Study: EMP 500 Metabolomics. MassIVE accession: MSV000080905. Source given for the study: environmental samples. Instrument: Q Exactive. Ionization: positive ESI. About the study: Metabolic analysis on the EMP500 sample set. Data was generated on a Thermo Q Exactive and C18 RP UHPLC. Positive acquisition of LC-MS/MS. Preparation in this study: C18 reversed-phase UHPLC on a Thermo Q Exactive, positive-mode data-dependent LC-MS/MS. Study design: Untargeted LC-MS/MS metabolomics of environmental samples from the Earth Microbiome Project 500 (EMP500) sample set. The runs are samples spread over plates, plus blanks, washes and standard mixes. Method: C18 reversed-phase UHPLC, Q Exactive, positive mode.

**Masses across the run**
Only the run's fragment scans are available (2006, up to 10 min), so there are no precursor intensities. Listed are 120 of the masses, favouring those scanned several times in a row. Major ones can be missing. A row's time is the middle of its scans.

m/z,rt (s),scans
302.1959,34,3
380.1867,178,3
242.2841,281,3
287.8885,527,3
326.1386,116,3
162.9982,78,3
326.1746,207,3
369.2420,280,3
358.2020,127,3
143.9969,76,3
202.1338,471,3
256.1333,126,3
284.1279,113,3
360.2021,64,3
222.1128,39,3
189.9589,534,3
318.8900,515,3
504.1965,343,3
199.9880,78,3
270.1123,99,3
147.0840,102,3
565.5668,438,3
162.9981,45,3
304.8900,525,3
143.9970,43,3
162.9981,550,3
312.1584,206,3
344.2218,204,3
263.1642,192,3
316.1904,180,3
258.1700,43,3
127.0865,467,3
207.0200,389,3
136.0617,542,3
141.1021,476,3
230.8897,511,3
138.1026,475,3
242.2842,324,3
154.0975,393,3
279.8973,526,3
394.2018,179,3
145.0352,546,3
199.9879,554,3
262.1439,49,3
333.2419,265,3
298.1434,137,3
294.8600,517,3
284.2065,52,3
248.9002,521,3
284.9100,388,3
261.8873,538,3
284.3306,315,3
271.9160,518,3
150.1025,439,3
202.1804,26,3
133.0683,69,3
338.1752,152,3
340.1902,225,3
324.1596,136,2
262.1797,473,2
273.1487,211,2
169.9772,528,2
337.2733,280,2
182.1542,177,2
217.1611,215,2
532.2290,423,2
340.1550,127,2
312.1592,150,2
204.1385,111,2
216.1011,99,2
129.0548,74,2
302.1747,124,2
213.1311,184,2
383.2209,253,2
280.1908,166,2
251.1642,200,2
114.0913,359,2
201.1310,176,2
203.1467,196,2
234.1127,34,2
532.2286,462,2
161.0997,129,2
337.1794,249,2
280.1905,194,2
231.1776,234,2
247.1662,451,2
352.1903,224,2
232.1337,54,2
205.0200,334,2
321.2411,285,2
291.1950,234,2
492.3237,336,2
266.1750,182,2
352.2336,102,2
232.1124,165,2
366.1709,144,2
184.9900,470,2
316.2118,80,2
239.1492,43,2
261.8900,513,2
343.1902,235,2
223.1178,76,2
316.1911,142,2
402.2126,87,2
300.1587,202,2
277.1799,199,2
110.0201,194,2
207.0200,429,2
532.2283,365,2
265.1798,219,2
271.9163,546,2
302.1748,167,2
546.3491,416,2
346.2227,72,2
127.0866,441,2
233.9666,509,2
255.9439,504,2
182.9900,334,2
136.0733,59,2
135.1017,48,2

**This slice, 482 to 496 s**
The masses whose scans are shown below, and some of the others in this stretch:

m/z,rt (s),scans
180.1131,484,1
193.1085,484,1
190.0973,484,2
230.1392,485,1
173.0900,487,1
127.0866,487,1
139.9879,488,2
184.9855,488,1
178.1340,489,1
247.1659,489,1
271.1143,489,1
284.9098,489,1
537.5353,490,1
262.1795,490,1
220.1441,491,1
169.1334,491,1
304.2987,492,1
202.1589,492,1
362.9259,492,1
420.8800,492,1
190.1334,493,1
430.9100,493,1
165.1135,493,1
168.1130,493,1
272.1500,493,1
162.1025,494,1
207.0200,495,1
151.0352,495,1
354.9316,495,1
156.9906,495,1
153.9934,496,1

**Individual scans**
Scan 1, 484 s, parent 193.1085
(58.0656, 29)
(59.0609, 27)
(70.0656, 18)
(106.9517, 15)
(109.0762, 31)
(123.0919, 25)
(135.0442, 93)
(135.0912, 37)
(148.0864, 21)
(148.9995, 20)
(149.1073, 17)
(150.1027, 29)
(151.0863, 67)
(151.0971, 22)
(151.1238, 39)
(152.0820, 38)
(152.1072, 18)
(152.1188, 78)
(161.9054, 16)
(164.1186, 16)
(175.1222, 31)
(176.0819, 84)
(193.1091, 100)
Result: Best ion formula, uncertain: C9H13N4O+. This ion alone may not settle the call. (p = 0.75).
Peaks:
- 58.0656 C3H8N+
- 59.0609 C2H7N2+
- 70.0656 C4H8N+
- 109.0762 C6H9N2+ (C3H4N2O lost)
- 123.0919 C7H11N2+ (C2H2N2O lost)
- 135.0912 C8H11N2+ (CH2N2O lost)
- 148.0864 C8H10N3+ (CH3NO lost)
- 150.1027 C8H12N3+ (HNCO lost)
- 151.0863 C8H11N2O+ (CH2N2 lost)
- 151.0971 C7H11N4+ (C2H2O lost)
- 152.0820 C7H10N3O+ (C2H3N lost)
- 176.0819 C9H10N3O+ (NH3 lost)
- 193.1091 C9H13N4O+ (precursor)

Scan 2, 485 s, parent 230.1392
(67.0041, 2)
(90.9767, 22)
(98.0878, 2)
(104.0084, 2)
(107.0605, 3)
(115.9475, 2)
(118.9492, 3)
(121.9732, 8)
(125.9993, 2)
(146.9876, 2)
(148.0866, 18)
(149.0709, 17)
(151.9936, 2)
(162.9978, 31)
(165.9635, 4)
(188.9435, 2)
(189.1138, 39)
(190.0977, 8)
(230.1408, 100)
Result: Best ion formula, uncertain: C12H16N5+. This scan alone may not settle the call.

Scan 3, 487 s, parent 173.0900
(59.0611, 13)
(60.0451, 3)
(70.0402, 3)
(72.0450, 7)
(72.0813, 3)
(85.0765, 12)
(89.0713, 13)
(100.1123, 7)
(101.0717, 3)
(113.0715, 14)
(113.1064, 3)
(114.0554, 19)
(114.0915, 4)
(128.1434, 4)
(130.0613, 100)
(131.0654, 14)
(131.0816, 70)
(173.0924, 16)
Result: Ion C7H13N2O3+, likely [M+H]+ of C7H12N2O3; structure open. (p = 0.81).
Peaks:
- 59.0611 C2H7N2+
- 72.0450 C3H6NO+
- 85.0765 C4H9N2+ (C3H4O3 lost)
- 89.0713 C3H9N2O+ (C4H4O2 lost)
- 113.0715 C5H9N2O+ (C2H4O2 lost)
- 114.0554 C5H8NO2+ (C2H5NO lost)
- 114.0915 C6H12NO+ (CHNO2 lost)
- 131.0816 C5H11N2O2+ (C2H2O lost)
- 173.0924 C7H13N2O3+ (precursor)

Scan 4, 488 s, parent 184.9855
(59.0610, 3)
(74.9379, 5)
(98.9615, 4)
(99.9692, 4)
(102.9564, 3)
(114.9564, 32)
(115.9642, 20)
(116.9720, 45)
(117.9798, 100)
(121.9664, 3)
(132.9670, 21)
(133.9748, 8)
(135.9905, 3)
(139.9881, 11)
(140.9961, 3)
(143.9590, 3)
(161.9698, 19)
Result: Likely inorganic or metal-containing ion. (p = 0.80)

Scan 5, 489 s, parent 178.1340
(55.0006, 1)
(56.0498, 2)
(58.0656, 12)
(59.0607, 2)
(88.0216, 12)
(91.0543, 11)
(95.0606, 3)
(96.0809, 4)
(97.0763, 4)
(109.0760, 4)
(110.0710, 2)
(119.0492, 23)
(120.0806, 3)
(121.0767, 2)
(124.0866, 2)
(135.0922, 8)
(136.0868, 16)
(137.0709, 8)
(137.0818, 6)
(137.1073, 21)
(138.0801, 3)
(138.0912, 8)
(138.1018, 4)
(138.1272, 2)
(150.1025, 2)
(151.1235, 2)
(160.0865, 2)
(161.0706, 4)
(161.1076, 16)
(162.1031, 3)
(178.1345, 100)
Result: Best ion formula, uncertain: C10H16N3+. This ion alone may not settle the call. (p = 0.68).
Peaks:
- 56.0498 C3H6N+
- 58.0656 C3H8N+
- 59.0607 C2H7N2+
- 91.0543 C7H7+ (C3H9N3 lost)
- 95.0606 C5H7N2+ (C5H9N lost)
- 96.0809 C6H10N+ (C4H6N2 lost)
- 97.0763 C5H9N2+ (C5H7N lost)
- 109.0760 C6H9N2+ (C4H7N lost)
- 110.0710 C5H8N3+ (C5H8 lost)
- 120.0806 C8H10N+ (C2H6N2 lost)
- 121.0767 C7H9N2+ (C3H7N lost)
- 124.0866 C6H10N3+ (C4H6 lost)
- 135.0922 C8H11N2+ (C2H5N lost)
- 136.0868 C7H10N3+ (C3H6 lost)
- 137.1073 C8H13N2+ (C2H3N lost)
- 138.1018 C7H12N3+ (C3H4 lost)
- 138.1272 C9H16N+ (CN2 lost)
- 150.1025 C8H12N3+ (C2H4 lost)
- 151.1235 C9H15N2+ (HCN lost)
- 161.1076 C10H13N2+ (NH3 lost)
- 162.1031 C9H12N3+ (CH4 lost)
- 178.1345 C10H16N3+ (precursor)

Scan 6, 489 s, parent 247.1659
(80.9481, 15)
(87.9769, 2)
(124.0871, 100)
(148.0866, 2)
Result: Ion formula C12H19N6+; adduct and structure open. (p = 0.92).
Peaks:
- 124.0871 C6H10N3+

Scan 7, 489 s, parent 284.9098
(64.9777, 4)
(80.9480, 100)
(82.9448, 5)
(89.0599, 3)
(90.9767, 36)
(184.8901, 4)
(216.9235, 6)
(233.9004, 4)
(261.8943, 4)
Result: Likely inorganic or metal-containing ion. (p = 0.80)

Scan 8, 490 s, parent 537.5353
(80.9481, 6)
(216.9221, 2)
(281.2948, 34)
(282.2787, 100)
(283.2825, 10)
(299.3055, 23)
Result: [M+H]+ of C34H68N2O2; a weak lead is N-[2-(hexadecanoylamino)ethyl]hexadecanamide, CCCCCCCCCCCCCCCC(=O)NCCNC(=O)CCCCCCCCCCCCCCC or something close to it. (p = 0.68). Class: Fatty Acyls.
Peaks:
- 281.2948 C18H37N2+
- 282.2787 C18H36NO+
- 299.3055 C18H39N2O+

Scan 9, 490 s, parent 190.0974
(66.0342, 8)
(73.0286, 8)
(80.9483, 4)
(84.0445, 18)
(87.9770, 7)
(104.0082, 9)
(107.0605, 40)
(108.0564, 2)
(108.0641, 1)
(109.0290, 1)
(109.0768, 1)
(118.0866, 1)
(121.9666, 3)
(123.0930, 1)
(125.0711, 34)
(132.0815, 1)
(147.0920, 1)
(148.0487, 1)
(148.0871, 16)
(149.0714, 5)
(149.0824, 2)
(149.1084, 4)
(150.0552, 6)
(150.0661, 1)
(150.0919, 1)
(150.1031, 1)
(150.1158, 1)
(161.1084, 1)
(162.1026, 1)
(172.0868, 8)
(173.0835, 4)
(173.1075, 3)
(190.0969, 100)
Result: Ion C10H12N3O+, likely [M+H]+ of C10H11N3O; structure open. This scan alone may not settle the call. (p = 0.78).
Peaks:
- 66.0342 C4H4N+
- 84.0445 C4H6NO+
- 107.0605 C6H7N2+ (C4H5NO lost)
- 125.0711 C6H9N2O+ (C4H3N lost)
- 148.0871 C8H10N3+ (C2H2O lost)
- 149.0714 C8H9N2O+ (C2H3N lost)
- 172.0868 C10H10N3+ (H2O lost)
- 190.0969 C10H12N3O+ (precursor)
Chance of each structure for C10H11N3O [M+H]+:
- Cc1cc(C)n2c(=O)cc(C)nc2n1 (in silico) 0.17
- none of these 0.83

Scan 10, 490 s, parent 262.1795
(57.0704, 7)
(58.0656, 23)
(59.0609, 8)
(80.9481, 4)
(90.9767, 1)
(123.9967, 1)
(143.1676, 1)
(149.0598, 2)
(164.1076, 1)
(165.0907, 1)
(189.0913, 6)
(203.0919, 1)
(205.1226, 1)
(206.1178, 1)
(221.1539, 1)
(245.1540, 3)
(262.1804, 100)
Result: Ion C16H24NO2+, likely [M+H]+ of C16H23NO2; structure open. This scan alone may not settle the call. (p = 0.75).
Peaks:
- 57.0704 C4H9+
- 58.0656 C3H8N+
- 149.0598 C9H9O2+
- 164.1076 C10H14NO+ (C6H10O lost)
- 165.0907 C10H13O2+ (C6H11N lost)
- 189.0913 C12H13O2+ (C4H11N lost)
- 206.1178 C12H16NO2+ (C4H8 lost)
- 245.1540 C16H21O2+ (NH3 lost)
- 262.1804 C16H24NO2+ (precursor)

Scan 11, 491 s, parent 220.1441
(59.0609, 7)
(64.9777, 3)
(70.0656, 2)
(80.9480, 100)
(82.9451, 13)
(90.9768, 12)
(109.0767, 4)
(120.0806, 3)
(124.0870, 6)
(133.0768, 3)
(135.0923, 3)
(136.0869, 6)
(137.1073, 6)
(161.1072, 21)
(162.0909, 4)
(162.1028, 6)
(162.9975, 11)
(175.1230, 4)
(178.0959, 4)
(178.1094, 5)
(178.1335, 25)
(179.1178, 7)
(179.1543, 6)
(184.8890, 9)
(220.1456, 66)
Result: Best ion formula, uncertain: C12H18N3O+. This ion alone may not settle the call.

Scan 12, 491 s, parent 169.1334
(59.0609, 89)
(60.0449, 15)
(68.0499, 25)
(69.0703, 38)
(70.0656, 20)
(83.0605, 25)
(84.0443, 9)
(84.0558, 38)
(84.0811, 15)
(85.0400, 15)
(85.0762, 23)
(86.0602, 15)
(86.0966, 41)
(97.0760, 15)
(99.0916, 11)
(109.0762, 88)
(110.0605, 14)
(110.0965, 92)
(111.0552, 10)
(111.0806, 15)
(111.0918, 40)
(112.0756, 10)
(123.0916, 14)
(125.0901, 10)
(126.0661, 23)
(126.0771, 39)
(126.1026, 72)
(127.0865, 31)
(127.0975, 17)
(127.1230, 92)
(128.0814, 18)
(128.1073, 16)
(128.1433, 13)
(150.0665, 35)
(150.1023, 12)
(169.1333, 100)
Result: Ion C9H17N2O+, likely [M+H]+ of C9H16N2O; structure open. (p = 0.82).
Peaks:
- 59.0609 C2H7N2+
- 60.0449 C2H6NO+
- 68.0499 C4H6N+
- 69.0703 C5H9+
- 70.0656 C4H8N+ (C5H9NO lost)
- 83.0605 C4H7N2+ (C5H10O lost)
- 84.0443 C4H6NO+ (C5H11N lost)
- 84.0811 C5H10N+ (C4H7NO lost)
- 85.0400 C3H5N2O+ (C6H12 lost)
- 85.0762 C4H9N2+ (C5H8O lost)
- 86.0602 C4H8NO+ (C5H9N lost)
- 86.0966 C5H12N+ (C4H5NO lost)
- 97.0760 C5H9N2+ (C4H8O lost)
- 99.0916 C5H11N2+ (C4H6O lost)
- 109.0762 C6H9N2+ (C3H8O lost)
- 110.0605 C6H8NO+ (C3H9N lost)
- 110.0965 C7H12N+ (C2H5NO lost)
- 111.0552 C5H7N2O+ (C4H10 lost)
- 111.0806 C7H11O+ (C2H6N2 lost)
- 111.0918 C6H11N2+ (C3H6O lost)
- 112.0756 C6H10NO+ (C3H7N lost)
- 123.0916 C7H11N2+ (C2H6O lost)
- 127.0865 C6H11N2O+ (C3H6 lost)
- 127.1230 C7H15N2+ (C2H2O lost)
- 128.1073 C7H14NO+ (C2H3N lost)
- 169.1333 C9H17N2O+ (precursor)

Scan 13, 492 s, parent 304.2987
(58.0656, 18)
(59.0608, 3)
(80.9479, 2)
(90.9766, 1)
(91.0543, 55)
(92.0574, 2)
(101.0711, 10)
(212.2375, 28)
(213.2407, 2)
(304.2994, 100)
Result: Benzododecinium, CCCCCCCCCCCC[N+](C)(C)Cc1ccccc1 or a close isomer (C21H38N, [M]+). (p = 0.96). Class: Benzene and substituted derivatives.
Peaks:
- 58.0656 C3H8N+
- 91.0543 C7H7+
- 212.2375 C14H30N+ (C7H8 lost)
- 304.2994 C21H38N+ (precursor)
Chance of each structure for C21H38N [M]+:
- Benzododecinium, CCCCCCCCCCCC[N+](C)(C)Cc1ccccc1 0.48
- none of these 0.52

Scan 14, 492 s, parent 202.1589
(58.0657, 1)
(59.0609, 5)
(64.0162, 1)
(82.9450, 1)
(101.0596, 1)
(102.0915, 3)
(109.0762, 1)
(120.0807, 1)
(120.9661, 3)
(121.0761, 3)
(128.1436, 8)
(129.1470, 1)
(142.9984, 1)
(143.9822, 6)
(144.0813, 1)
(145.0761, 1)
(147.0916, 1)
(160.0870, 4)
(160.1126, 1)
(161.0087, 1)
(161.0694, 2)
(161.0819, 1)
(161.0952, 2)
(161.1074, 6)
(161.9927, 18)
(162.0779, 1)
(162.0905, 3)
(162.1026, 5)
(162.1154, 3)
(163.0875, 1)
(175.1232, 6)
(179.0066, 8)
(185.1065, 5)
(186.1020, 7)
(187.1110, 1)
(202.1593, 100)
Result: Low-mass fragments fit 160.1126 C11H14N+, 144.0813 C10H10N+. No confident formula. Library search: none.

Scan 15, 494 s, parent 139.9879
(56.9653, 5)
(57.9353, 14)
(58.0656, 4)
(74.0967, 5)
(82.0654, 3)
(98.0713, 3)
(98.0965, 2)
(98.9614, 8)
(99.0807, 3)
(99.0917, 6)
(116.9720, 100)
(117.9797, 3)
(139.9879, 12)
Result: Reads as nickel adduct ion (NiC4H6N2+). (p = 0.60)

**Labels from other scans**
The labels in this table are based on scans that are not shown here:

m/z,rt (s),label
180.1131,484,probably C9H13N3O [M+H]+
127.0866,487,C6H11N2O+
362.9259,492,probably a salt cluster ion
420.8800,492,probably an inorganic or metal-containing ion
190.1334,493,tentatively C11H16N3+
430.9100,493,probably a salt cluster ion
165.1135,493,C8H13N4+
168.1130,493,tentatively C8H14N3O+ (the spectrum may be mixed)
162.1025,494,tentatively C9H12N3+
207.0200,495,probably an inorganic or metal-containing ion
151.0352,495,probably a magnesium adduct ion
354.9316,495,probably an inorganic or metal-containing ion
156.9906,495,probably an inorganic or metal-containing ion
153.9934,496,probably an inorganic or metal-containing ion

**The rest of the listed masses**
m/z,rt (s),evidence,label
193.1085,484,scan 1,tentatively C9H13N4O+
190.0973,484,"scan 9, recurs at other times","probably C10H11N3O [M+H]+ (perhaps background, or a peak's tail)"
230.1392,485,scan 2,tentatively C12H16N5+
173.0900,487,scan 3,probably C7H12N2O3 [M+H]+
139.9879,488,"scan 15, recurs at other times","probably a nickel adduct ion (perhaps background, or a peak's tail)"
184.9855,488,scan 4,probably an inorganic or metal-containing ion
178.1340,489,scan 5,tentatively C10H16N3+
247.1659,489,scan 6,C12H19N6+
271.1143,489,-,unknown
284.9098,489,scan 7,probably an inorganic or metal-containing ion
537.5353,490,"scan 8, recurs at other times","tentatively N-[2-(hexadecanoylamino)ethyl]hexadecanamide or an isomer, C34H68N2O2 [M+H]+, usually a lab contaminant (perhaps background, or a peak's tail)"
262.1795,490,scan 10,probably C16H23NO2 [M+H]+
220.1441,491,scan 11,tentatively C12H18N3O+
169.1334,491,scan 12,probably C9H16N2O [M+H]+
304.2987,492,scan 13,"Benzododecinium or an isomer, C21H38N [M]+, usually a lab contaminant"
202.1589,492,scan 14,unknown
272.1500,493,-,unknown